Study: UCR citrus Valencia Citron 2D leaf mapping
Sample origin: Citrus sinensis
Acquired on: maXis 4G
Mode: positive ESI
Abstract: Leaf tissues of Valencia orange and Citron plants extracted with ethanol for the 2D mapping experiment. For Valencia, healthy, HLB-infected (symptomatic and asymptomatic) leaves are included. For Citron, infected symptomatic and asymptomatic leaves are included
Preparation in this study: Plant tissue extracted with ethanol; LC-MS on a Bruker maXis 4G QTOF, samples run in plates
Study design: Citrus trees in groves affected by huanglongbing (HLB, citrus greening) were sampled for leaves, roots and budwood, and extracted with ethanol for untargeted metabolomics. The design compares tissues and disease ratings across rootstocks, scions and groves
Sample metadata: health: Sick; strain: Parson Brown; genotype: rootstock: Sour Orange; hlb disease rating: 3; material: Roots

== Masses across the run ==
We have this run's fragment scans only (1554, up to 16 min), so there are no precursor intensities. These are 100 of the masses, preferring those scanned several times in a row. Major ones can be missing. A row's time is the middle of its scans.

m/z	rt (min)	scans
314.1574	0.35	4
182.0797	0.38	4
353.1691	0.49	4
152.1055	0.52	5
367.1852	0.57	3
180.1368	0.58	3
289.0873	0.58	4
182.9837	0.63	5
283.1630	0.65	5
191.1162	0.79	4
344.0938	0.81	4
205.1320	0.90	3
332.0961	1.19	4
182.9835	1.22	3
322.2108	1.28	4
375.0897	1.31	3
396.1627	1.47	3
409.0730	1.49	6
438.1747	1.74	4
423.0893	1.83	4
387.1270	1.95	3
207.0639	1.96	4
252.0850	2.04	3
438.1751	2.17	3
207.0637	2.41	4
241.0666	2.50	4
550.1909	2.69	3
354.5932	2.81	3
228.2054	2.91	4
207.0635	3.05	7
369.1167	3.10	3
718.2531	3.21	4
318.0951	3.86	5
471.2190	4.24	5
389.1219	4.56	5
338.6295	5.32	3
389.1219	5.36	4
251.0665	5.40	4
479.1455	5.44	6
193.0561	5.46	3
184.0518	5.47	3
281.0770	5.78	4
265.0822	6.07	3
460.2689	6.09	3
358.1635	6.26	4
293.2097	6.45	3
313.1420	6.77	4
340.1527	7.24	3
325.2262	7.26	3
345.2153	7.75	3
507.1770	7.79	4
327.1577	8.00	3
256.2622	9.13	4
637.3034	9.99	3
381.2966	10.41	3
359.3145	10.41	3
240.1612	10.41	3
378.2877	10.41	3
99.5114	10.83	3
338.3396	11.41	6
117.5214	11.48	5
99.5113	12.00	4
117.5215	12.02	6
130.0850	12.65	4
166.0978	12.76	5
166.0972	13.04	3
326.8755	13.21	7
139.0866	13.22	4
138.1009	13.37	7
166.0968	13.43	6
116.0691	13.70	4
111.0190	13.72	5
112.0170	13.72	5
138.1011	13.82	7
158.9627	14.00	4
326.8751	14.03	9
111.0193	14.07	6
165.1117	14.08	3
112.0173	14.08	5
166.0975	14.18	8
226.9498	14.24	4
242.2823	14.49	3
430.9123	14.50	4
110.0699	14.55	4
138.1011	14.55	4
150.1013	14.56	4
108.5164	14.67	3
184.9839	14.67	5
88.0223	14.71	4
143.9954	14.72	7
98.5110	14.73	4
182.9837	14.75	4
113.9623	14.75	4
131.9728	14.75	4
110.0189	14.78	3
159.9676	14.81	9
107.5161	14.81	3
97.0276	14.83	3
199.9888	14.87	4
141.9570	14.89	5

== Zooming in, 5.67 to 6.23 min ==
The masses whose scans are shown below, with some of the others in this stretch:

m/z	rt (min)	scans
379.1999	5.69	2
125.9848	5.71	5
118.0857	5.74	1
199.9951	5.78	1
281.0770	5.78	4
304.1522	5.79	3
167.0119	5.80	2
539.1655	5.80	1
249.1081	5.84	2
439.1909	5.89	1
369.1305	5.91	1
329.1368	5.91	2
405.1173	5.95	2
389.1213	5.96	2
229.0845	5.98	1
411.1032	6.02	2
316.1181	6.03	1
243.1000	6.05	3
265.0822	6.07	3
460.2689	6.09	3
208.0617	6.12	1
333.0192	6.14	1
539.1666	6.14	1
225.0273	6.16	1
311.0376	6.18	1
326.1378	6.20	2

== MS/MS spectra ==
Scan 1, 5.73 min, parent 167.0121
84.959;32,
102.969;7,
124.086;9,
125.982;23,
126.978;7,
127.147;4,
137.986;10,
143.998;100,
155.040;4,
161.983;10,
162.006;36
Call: Reads as calcium adduct ion (CaC5H7N2O2+). This scan alone may not settle the call. Confidence 0.83.

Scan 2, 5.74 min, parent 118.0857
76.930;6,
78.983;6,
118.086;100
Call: Best ion formula, uncertain: C5H12NO2+.

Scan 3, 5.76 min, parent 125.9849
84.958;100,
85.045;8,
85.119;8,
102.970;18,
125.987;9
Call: Reads as calcium adduct ion (CaC3H4NO2+). This scan alone may not settle the call. Confidence 0.88.

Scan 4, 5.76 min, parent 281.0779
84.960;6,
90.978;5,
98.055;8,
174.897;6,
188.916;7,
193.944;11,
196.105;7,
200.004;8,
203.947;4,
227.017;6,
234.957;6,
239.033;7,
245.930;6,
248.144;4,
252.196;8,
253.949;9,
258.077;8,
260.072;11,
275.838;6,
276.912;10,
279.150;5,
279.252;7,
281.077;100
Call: Best ion formula, uncertain: C15H14NaO4+. This scan alone may not settle the call.

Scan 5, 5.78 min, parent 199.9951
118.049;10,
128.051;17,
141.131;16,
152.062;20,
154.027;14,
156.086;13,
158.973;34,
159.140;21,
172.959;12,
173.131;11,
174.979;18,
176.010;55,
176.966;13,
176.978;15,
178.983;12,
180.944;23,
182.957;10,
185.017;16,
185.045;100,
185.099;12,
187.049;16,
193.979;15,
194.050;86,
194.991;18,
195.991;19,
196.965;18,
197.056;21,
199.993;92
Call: Unassigned.

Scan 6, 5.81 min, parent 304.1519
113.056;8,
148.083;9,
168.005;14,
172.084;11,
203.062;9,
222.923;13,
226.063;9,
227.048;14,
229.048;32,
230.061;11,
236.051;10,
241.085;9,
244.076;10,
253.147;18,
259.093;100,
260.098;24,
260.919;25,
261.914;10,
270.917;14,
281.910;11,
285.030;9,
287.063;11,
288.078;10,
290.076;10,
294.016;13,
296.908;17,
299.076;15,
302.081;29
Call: Best ion formula, uncertain: C17H22NO4+. This scan alone may not settle the call. Much of the strong signal is not assigned to this ion.

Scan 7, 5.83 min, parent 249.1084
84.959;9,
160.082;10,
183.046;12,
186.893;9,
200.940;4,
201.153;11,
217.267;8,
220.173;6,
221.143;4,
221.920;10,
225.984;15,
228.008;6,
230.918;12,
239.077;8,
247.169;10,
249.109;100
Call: Best ion formula, uncertain: C12H18NaO4+. This ion alone may not settle the call.

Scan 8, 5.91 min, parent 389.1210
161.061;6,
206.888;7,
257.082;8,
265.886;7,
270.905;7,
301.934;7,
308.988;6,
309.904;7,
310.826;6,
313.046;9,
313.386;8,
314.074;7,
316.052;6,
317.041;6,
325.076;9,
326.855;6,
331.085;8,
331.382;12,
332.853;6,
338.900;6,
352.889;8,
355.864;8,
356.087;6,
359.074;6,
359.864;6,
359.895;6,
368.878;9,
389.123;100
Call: The ion is C20H21O8+. This scan alone may not settle the call.

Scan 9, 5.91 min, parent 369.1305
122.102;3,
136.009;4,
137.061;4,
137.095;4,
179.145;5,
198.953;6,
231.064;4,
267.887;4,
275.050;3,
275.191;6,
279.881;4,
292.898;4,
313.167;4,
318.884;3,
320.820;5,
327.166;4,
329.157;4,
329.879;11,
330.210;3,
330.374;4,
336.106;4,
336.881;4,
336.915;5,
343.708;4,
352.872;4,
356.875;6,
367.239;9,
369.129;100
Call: Best ion formula, uncertain: C19H22NaO6+. This scan alone may not settle the call.

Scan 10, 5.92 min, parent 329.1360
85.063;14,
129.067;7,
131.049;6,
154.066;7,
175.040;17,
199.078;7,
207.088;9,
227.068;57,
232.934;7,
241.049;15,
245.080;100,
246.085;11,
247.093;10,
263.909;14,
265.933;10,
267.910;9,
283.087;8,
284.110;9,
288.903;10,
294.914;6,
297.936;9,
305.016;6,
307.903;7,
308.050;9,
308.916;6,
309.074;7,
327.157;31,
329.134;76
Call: Ion C19H21O5+, likely [M+H]+ of C19H20O5; structure open. This scan alone may not settle the call. Confidence 0.77.
Peak assignments: 85.063 = C5H9O+ | 131.049 = C9H7O+ | 227.068 = C14H11O3+ | 241.049 = C14H9O4+ (C5H12O lost) | 245.080 = C14H13O4+ (C5H8O lost) | 247.093 = C14H15O4+ (C5H6O lost) | 329.134 = C19H21O5+ precursor
Possible structures for C19H22O6 [M+H-H2O]+ (probability): CC(C)CC(=O)OC1C(O)c2c(ccc3ccc(=O)oc23)OC1(C)C, p=0.10 | CC1(C)Oc2ccc3ccc(=O)oc3c2C(O)C1OC1CCCCO1, p=0.05 | other, p=0.85

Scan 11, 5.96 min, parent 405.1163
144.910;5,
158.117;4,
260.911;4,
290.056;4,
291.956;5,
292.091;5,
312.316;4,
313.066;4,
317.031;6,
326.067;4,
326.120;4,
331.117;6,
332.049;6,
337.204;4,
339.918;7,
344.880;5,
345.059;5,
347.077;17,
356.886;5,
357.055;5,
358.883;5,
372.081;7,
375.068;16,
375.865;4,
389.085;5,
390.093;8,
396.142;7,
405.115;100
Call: Best ion formula, uncertain: C20H21O9+.

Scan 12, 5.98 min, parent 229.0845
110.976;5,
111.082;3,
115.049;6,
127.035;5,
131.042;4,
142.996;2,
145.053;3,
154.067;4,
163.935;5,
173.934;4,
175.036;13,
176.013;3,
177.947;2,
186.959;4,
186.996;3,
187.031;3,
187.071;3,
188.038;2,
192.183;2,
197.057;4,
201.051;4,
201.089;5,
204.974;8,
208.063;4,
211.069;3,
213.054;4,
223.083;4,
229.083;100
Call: The ion is C14H13O3+. This scan alone may not settle the call.

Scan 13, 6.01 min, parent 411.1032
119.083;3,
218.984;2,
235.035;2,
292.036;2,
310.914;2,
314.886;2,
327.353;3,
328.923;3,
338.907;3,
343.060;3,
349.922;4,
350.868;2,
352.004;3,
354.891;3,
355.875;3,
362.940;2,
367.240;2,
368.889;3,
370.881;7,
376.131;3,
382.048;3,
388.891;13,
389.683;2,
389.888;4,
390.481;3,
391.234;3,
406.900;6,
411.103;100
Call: Best ion formula, uncertain: C20H20NaO8+. This scan alone may not settle the call.

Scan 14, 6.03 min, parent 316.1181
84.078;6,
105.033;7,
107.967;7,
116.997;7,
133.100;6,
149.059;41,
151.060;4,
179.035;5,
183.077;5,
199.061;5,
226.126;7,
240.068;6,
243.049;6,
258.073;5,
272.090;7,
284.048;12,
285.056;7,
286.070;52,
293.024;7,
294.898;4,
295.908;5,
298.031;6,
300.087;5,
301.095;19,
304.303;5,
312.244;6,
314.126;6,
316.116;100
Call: Best ion formula, uncertain: C17H18NO5+. Confidence 0.61.
Peak assignments: 105.033 = C7H5O+ | 133.100 = C10H13+ | 149.059 = C9H9O2+ | 151.060 = C5H11O5+ | 183.077 = C13H11O+ | 258.073 = C14H12NO4+ (C3H6O lost) | 272.090 = C15H14NO4+ (C2H4O lost) | 286.070 = C15H12NO5+ (C2H6 lost) | 316.116 = C17H18NO5+ precursor
Possible structures for C17H17NO5 [M+H]+ (probability): citpressine II, COc1cc(O)c2c(=O)c3ccc(OC)c(OC)c3n(C)c2c1, p=0.31 | 2,3,7,8-tetramethoxy-5H-phenanthridin-6-one, COc1cc2[nH]c(=O)c3c(OC)c(OC)ccc3c2cc1OC, p=0.04 | Normelicopicine, COc1c(OC)c(OC)c2c(c1O)c(=O)c1ccccc1n2C, p=0.03 | other, p=0.62

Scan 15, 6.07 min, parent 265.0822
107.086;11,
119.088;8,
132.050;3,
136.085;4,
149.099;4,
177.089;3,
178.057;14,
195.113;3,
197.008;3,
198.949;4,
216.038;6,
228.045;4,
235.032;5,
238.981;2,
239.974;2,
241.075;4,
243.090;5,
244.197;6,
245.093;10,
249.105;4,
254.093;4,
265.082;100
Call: The ion is C15H14NaO3+. This ion alone may not settle the call.

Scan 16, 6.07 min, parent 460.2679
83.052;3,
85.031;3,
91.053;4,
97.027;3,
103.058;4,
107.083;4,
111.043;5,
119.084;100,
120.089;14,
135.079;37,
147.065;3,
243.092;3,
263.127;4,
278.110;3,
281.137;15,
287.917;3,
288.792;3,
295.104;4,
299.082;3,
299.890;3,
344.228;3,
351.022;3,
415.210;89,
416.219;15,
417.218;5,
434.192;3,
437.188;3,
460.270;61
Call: Best ion formula, uncertain: C26H38NO6+. Confidence 0.59.
Peak assignments: 111.043 = C6H7O2+ | 119.084 = C9H11+ | 135.079 = C9H11O+ | 281.137 = C15H21O5+ | 415.210 = C24H31O6+ (C2H7N lost) | 460.270 = C26H38NO6+ precursor

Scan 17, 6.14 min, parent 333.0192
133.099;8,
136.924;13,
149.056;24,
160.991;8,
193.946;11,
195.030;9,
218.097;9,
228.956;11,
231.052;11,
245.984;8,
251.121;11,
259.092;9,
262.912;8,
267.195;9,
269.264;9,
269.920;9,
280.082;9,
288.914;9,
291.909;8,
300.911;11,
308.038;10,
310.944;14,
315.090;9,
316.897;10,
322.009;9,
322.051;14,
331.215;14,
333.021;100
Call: Best ion formula, uncertain: C14H9ClF2N2NaO2+. This scan alone may not settle the call.

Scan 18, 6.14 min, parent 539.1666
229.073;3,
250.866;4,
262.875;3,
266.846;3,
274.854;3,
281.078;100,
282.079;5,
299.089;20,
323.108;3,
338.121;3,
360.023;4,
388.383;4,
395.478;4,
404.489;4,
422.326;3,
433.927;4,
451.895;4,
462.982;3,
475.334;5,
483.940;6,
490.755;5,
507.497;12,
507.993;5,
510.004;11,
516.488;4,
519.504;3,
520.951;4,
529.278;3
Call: Best ion formula, uncertain: C30H28NaO8+. Confidence 0.86.
Peak assignments: 299.089 = C17H15O5+

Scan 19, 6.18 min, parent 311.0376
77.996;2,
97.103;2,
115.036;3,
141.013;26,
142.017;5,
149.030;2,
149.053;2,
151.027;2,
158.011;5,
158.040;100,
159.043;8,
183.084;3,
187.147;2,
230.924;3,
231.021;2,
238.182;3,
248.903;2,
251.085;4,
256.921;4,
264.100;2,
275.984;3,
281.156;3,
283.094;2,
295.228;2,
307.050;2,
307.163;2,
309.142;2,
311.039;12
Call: [M+H]+ of C14H9ClF2N2O2, probably Diflubenzuron, O=C(NC(=O)c1c(F)cccc1F)Nc1ccc(Cl)cc1. Confidence 0.89.
Possible structures for C14H9ClF2N2O2 [M+H]+ (probability): Diflubenzuron, O=C(NC(=O)c1c(F)cccc1F)Nc1ccc(Cl)cc1, p=0.89 | other, p=0.11

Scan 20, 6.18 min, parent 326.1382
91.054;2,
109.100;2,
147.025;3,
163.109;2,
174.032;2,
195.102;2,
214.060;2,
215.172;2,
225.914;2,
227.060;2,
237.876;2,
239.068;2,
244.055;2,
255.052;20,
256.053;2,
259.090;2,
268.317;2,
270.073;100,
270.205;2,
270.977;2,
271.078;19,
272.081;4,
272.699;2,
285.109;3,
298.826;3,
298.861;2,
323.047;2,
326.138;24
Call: Ion C19H20NO4+, likely [M+H]+ of C19H19NO4; structure open. This scan alone may not settle the call. Confidence 0.71.
Peak assignments: 270.073 = C15H12NO4+ (C4H8 lost) | 326.138 = C19H20NO4+ precursor
Possible structures for C19H19NO4 [M+H]+ (probability): Buxifoliadine C, COc1cc2[nH]c3c(O)cccc3c(=O)c2c(O)c1CC=C(C)C, p=0.10 | Junosine, CC(C)=CCc1c(O)cc2c(c1O)c(=O)c1cccc(O)c1n2C, p=0.03 | Glycocitrine-I, CC(C)=CCc1c(O)cc(O)c2c(=O)c3cccc(O)c3n(C)c12, p=0.03 | other, p=0.84

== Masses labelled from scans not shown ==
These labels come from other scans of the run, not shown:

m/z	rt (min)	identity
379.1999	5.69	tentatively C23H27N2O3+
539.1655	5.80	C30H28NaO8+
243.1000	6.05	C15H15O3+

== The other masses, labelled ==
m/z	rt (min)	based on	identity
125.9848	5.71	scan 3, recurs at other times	probably a calcium adduct ion (perhaps background, or a peak's tail)
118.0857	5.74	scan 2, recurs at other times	tentatively C5H12NO2+ (perhaps background, or a peak's tail)
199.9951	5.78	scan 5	unlabelled
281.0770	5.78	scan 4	tentatively C15H14NaO4+
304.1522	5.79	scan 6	tentatively C17H22NO4+ (the spectrum may be mixed)
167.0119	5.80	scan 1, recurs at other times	probably a calcium adduct ion (perhaps background, or a peak's tail)
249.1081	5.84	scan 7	tentatively C12H18NaO4+
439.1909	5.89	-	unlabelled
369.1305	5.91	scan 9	tentatively C19H22NaO6+
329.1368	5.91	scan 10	probably C19H20O5 [M+H]+
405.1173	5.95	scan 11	tentatively C20H21O9+
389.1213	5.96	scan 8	probably C20H21O8+
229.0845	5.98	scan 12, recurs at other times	probably C14H13O3+ (perhaps background, or a peak's tail)
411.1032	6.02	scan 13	tentatively C20H20NaO8+
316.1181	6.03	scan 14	tentatively C17H18NO5+
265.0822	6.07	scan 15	probably C15H14NaO3+
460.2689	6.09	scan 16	tentatively C26H38NO6+
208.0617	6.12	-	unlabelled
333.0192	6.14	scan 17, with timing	probably [M+Na]+ of the molecule that gives 311.0376 (likely Diflubenzuron)
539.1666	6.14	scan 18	tentatively C30H28NaO8+
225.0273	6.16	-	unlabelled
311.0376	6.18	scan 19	likely Diflubenzuron, C14H9ClF2N2O2 [M+H]+
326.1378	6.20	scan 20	probably C19H19NO4 [M+H]+

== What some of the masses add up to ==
- At 6.18 min, 2 masses probably come from one molecule, likely Diflubenzuron (C14H9ClF2N2O2): 311.0376 [M+H]+ and 333.0192 [M+Na]+.